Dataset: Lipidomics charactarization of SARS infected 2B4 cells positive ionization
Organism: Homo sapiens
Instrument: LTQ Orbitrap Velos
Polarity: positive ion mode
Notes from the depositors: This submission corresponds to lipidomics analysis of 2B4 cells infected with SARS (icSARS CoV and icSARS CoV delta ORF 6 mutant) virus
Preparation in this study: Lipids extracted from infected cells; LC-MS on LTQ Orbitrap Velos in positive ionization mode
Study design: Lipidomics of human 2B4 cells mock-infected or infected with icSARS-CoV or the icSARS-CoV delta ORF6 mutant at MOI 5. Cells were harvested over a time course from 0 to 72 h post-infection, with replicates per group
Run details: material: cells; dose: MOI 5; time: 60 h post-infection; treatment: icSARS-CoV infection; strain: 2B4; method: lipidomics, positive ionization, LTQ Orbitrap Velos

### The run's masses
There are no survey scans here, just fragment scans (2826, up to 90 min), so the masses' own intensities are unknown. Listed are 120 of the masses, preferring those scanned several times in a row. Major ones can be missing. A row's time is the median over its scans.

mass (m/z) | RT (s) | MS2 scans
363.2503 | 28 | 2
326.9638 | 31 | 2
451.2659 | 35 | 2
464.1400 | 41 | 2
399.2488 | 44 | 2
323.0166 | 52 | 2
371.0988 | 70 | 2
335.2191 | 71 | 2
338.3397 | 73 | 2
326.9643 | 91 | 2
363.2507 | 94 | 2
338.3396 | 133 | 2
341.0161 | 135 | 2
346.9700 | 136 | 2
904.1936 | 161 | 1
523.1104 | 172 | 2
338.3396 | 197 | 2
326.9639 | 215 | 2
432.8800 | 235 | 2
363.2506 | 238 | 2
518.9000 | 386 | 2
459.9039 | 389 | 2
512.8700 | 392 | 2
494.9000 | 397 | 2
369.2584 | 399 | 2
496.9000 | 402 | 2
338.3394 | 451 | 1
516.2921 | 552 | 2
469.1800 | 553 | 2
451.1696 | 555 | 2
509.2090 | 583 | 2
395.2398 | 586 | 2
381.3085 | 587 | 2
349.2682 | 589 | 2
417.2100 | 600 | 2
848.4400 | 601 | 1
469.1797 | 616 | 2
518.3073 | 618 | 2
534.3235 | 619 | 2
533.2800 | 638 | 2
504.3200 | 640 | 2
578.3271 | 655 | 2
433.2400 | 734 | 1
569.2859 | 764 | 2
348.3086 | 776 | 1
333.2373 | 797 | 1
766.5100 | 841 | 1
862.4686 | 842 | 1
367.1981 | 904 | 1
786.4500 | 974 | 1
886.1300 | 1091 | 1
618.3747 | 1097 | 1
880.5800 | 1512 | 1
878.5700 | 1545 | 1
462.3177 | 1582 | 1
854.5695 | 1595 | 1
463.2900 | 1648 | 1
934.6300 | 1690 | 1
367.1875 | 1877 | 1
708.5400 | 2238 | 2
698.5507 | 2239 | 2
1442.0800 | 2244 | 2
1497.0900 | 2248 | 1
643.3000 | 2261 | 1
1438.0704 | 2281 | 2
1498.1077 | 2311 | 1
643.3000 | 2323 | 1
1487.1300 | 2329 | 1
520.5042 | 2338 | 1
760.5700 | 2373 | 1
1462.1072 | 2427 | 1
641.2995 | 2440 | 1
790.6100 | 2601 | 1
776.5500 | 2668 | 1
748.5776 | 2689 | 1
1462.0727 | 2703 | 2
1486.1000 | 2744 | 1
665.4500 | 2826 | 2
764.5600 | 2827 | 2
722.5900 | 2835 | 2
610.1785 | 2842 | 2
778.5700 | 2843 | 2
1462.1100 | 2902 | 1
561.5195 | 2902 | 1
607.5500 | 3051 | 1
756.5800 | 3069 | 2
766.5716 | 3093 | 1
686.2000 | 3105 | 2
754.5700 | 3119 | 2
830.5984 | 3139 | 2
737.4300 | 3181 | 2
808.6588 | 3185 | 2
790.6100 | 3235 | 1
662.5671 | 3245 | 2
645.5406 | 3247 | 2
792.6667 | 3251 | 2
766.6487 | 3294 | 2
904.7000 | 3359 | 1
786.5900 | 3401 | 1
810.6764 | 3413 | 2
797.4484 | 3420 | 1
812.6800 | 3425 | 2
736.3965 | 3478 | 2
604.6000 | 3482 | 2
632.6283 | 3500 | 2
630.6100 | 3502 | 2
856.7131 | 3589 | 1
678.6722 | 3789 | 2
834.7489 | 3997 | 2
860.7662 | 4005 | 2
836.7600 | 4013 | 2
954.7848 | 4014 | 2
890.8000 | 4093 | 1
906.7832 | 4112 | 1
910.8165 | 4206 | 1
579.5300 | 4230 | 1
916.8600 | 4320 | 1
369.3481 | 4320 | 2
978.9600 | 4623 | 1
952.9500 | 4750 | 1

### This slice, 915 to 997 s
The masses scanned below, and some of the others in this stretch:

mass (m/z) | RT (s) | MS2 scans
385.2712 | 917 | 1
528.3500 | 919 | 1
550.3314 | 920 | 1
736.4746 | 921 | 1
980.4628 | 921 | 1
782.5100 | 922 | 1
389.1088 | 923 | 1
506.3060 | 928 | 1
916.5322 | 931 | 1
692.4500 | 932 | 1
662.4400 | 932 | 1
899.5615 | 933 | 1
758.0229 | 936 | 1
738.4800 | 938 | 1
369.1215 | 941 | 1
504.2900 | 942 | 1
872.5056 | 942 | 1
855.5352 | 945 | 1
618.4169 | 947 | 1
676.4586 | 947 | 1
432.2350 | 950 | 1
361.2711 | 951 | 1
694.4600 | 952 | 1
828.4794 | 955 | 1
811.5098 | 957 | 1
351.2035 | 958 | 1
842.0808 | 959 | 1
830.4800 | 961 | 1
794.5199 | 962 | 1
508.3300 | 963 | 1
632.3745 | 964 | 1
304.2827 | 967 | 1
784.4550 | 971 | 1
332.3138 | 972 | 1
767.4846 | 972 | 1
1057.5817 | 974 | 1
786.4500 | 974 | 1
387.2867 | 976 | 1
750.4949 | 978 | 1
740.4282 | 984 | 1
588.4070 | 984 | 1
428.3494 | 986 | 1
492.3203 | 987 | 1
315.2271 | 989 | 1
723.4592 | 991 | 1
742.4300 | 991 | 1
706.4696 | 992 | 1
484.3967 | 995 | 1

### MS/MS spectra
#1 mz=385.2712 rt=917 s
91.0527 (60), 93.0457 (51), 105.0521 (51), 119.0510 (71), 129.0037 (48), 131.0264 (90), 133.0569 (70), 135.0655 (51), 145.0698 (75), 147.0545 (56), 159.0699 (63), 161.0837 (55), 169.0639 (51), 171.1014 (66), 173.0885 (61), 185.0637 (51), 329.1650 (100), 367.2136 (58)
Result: Tentative composition C25H37O3+. A better scan would help confirm this. Some main peaks are unassigned, so the spectrum may be mixed.

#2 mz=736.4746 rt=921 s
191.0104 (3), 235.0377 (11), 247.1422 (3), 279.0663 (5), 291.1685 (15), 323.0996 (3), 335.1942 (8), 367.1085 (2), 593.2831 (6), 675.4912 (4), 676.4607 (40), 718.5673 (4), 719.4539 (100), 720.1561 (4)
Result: Losses from the precursor: NH3 to 719.4539. Candidate ion formulas, none certain: C44H66NO8+, score 0.10. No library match.

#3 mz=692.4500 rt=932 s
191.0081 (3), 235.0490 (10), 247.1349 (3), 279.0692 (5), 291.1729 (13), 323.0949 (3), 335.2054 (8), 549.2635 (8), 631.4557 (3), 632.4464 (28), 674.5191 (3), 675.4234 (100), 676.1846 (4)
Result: Losses from the precursor: NH3 to 675.4234. Candidate ion formulas, none certain: C35H67NO10P+, score 0.19. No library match.

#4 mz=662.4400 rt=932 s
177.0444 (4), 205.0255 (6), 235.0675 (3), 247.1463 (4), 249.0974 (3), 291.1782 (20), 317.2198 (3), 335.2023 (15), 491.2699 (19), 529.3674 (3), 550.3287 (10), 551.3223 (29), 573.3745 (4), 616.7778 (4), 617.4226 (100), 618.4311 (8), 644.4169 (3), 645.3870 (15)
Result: Losses from the precursor: CH3NO to 617.4226. Candidate ion formulas, none certain: C34H64NO11+, score 0.10. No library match.

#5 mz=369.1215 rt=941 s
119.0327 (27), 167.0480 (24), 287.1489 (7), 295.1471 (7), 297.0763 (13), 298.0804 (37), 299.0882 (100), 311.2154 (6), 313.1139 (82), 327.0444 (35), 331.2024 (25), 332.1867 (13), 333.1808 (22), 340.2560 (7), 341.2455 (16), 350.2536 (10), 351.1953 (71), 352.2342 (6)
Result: Ion formula C21H22O4P+; adduct and structure open. A better scan would help confirm this.

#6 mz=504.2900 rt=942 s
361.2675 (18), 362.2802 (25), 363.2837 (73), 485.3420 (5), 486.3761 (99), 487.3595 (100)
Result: Tentative composition C26H43NNaO7+. Some main peaks are unassigned, so the spectrum may be mixed.

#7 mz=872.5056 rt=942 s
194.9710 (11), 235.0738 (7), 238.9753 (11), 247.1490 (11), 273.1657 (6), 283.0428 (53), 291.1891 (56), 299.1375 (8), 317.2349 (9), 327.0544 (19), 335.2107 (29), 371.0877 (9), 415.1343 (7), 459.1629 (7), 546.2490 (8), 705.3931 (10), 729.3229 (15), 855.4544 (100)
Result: Tentative composition C48H74NO13+. A better scan would help confirm this. Some main peaks are unassigned, so the spectrum may be mixed.

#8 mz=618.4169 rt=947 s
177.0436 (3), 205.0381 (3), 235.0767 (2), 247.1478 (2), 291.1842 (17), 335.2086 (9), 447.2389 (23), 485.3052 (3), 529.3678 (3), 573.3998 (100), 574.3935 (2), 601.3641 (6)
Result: [M+NH4]+ of C32H56O10; best candidate, uncertain: CCCCCCCCCc1ccc(OCCOCCOCCOCCOCCOCCOCCOCCC(=O)O)cc1. A better scan would help confirm this.
Assigned peaks:
- 573.3998 C31H57O9+
Structure candidates for C32H56O10 [M+NH4]+, most likely first:
- CCCCCCCCCc1ccc(OCCOCCOCCOCCOCCOCCOCCOCCC(=O)O)cc1, p=0.52
- none of these, p=0.48

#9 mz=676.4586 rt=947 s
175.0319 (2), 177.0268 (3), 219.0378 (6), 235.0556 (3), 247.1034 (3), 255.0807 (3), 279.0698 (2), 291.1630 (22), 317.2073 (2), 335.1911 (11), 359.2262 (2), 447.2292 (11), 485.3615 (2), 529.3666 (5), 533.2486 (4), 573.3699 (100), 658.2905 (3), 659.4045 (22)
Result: Ion formula C35H66NO11+; adduct and structure open. A better scan would help confirm this.
Assigned peaks:
- 529.3666 C29H53O8+
- 573.3699 C34H53O7+

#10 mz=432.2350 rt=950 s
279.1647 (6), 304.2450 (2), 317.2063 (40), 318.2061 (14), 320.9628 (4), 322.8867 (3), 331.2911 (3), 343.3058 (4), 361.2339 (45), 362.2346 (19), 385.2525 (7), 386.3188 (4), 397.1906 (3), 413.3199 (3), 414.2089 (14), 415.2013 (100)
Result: Tentative composition C24H34NO6+. A better scan would help confirm this.
Assigned peaks:
- 317.2063 C20H29O3+
- 318.2061 C19H28NO3+
- 361.2339 C22H33O4+

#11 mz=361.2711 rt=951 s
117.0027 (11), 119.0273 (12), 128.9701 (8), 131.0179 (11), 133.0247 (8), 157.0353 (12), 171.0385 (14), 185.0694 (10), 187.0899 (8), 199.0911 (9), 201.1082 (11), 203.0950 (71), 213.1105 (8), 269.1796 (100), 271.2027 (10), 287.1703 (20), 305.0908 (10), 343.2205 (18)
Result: Tentative composition C23H37O3+. A better scan would help confirm this. Some main peaks are unassigned, so the spectrum may be mixed.

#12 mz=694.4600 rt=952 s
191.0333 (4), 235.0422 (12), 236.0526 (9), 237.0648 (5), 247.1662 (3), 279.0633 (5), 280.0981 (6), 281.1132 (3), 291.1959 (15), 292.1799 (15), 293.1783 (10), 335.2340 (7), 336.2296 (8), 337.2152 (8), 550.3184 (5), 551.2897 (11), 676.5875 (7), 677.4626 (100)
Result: Candidate ion formulas, none certain: C35H69NO10P+, score 0.24. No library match.

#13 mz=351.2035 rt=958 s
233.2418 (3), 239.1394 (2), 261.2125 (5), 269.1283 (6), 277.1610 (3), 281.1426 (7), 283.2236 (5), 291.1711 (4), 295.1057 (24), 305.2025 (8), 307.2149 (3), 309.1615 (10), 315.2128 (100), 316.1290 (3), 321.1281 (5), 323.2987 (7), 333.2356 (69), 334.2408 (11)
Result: Tentative composition C22H27N2O2+. A better scan would help confirm this. Some main peaks are unassigned, so the spectrum may be mixed.

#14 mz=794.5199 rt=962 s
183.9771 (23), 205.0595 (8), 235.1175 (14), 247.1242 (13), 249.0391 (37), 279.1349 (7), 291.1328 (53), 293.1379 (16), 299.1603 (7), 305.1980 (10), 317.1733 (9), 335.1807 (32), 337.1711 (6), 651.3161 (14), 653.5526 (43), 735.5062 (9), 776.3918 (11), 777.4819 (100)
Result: Tentative composition C40H76NO14+. A better scan would help confirm this.
Assigned peaks:
- 235.1175 C10H19O6+
- 249.0391 C12H9O6+
- 279.1349 C19H19O2+
- 299.1603 C19H23O3+
- 317.1733 C19H25O4+

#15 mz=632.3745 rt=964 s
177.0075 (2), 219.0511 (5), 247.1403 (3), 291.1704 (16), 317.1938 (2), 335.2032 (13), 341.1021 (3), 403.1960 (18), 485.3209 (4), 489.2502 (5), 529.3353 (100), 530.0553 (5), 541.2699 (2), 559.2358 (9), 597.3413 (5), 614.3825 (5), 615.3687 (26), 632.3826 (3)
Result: Candidate ion formulas, none certain: C35H54NO9+, score 0.11. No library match.

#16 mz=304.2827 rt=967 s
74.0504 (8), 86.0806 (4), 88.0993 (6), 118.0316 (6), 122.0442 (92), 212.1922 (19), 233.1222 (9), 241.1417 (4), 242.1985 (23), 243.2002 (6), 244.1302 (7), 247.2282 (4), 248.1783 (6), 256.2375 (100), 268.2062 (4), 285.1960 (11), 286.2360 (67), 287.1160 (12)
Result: Ion formula C17H38NO3+; adduct and structure open. A better scan would help confirm this.

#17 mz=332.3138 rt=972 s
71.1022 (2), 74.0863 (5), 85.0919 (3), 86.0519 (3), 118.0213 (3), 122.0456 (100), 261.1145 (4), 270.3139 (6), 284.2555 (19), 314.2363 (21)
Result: Ion formula C19H42NO3+; adduct and structure open. A better scan would help confirm this. Some main peaks are unassigned, so the spectrum may be mixed.

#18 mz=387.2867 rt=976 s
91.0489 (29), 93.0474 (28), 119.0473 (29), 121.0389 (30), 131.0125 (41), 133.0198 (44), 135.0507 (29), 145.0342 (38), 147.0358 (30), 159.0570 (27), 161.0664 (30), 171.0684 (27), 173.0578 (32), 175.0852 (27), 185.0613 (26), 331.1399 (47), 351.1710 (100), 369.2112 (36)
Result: Tentative composition C25H39O3+. A better scan would help confirm this. Some main peaks are unassigned, so the spectrum may be mixed.

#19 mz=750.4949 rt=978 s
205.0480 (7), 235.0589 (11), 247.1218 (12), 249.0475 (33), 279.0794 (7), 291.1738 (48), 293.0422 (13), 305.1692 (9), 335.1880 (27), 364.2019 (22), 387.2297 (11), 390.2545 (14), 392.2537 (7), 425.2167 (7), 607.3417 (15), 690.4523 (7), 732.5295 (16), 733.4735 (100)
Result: Ion formula C38H72NO13+; adduct and structure open. A better scan would help confirm this.
Assigned peaks:
- 205.0480 C11H9O4+
- 235.0589 C12H11O5+
- 279.0794 C21H11O+
- 291.1738 C21H23O+
- 293.0422 C17H9O5+
- 387.2297 C27H31O2+
- 733.4735 C38H69O13+

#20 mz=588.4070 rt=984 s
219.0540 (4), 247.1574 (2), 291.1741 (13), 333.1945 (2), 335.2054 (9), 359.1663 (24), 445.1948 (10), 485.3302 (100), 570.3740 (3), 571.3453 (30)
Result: Tentative composition C31H58NO9+. A better scan would help confirm this.
Assigned peaks:
- 291.1741 C21H23O+
- 335.2054 C16H31O7+
- 359.1663 C17H27O8+

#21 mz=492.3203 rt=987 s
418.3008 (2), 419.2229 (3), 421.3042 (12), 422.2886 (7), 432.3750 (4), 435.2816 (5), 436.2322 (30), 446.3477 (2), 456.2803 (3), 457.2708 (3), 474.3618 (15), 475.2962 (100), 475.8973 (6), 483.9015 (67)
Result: Tentative composition C28H47NO4P+. Another ion of the same compound would help confirm this.

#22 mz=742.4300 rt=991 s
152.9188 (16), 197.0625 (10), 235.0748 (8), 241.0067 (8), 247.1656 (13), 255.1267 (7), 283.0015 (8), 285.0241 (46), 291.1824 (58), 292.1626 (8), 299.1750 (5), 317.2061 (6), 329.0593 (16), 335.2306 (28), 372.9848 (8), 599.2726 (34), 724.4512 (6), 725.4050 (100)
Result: Losses from the precursor: NH3 to 725.4050. Candidate ion formulas, none certain: C38H64NO13+, score 0.37. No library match.

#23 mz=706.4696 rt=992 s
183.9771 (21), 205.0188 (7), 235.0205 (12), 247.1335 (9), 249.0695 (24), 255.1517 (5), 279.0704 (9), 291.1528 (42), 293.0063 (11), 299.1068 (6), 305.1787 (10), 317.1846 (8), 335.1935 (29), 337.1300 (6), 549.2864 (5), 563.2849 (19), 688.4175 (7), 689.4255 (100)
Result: Tentative composition C36H68NO12+. A better scan would help confirm this. Some main peaks are unassigned, so the spectrum may be mixed.

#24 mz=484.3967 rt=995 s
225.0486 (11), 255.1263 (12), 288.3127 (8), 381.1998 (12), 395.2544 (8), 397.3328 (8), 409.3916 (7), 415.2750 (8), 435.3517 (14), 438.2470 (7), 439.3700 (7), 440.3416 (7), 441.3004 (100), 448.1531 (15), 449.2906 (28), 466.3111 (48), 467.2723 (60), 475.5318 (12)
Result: Tentative composition C28H54NO5+. A better scan would help confirm this. Some main peaks are unassigned, so the spectrum may be mixed.

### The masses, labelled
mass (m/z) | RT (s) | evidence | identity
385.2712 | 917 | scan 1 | tentatively C25H37O3+ (the spectrum may be mixed)
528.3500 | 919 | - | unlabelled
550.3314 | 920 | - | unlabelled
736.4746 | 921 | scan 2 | unlabelled
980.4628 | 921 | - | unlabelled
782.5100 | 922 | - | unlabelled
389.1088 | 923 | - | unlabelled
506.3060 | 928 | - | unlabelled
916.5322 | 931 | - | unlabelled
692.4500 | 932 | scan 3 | unlabelled
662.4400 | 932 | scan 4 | unlabelled
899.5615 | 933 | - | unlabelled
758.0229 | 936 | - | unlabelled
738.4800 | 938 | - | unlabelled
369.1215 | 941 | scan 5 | probably C21H22O4P+
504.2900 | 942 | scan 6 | tentatively C26H43NNaO7+ (the spectrum may be mixed)
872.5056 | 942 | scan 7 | tentatively C48H74NO13+ (the spectrum may be mixed)
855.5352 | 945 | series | likely an ethoxylated polymer, in a series 44.026 Da apart in neutral mass
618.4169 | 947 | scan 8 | tentatively CCCCCCCCCc1ccc(OCCOCCOCCOCCOCCOCCOCCOCCC(=O)O)cc1, C32H56O10 [M+NH4]+, usually a lab contaminant
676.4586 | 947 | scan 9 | probably C35H66NO11+
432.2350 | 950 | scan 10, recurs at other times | tentatively C24H34NO6+ (perhaps background, or a peak's tail)
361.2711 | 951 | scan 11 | tentatively C23H37O3+ (the spectrum may be mixed)
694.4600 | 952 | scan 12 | unlabelled
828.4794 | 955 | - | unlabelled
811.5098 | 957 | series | likely an ethoxylated polymer, in a series 44.026 Da apart in neutral mass
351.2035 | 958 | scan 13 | tentatively C22H27N2O2+ (the spectrum may be mixed)
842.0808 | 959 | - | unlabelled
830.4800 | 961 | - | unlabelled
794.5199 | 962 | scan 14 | tentatively C40H76NO14+
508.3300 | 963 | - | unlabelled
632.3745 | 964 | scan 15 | unlabelled
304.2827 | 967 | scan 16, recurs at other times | probably C17H38NO3+ (perhaps background, or a peak's tail)
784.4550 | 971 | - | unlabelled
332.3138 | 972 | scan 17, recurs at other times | probably C19H42NO3+ (the spectrum may be mixed) (perhaps background, or a peak's tail)
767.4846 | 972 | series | likely an ethoxylated polymer, in a series 44.026 Da apart in neutral mass
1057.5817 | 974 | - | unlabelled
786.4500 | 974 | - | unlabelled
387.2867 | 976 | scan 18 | tentatively C25H39O3+ (the spectrum may be mixed)
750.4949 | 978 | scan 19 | probably C38H72NO13+
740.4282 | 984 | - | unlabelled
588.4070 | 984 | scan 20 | tentatively C31H58NO9+
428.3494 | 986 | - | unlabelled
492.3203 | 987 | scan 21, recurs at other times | tentatively C28H47NO4P+ (perhaps background, or a peak's tail)
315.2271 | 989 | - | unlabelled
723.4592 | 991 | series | likely an ethoxylated polymer, in a series 44.026 Da apart in neutral mass
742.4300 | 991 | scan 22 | unlabelled
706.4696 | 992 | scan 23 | tentatively C36H68NO12+ (the spectrum may be mixed)
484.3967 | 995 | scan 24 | tentatively C28H54NO5+ (the spectrum may be mixed)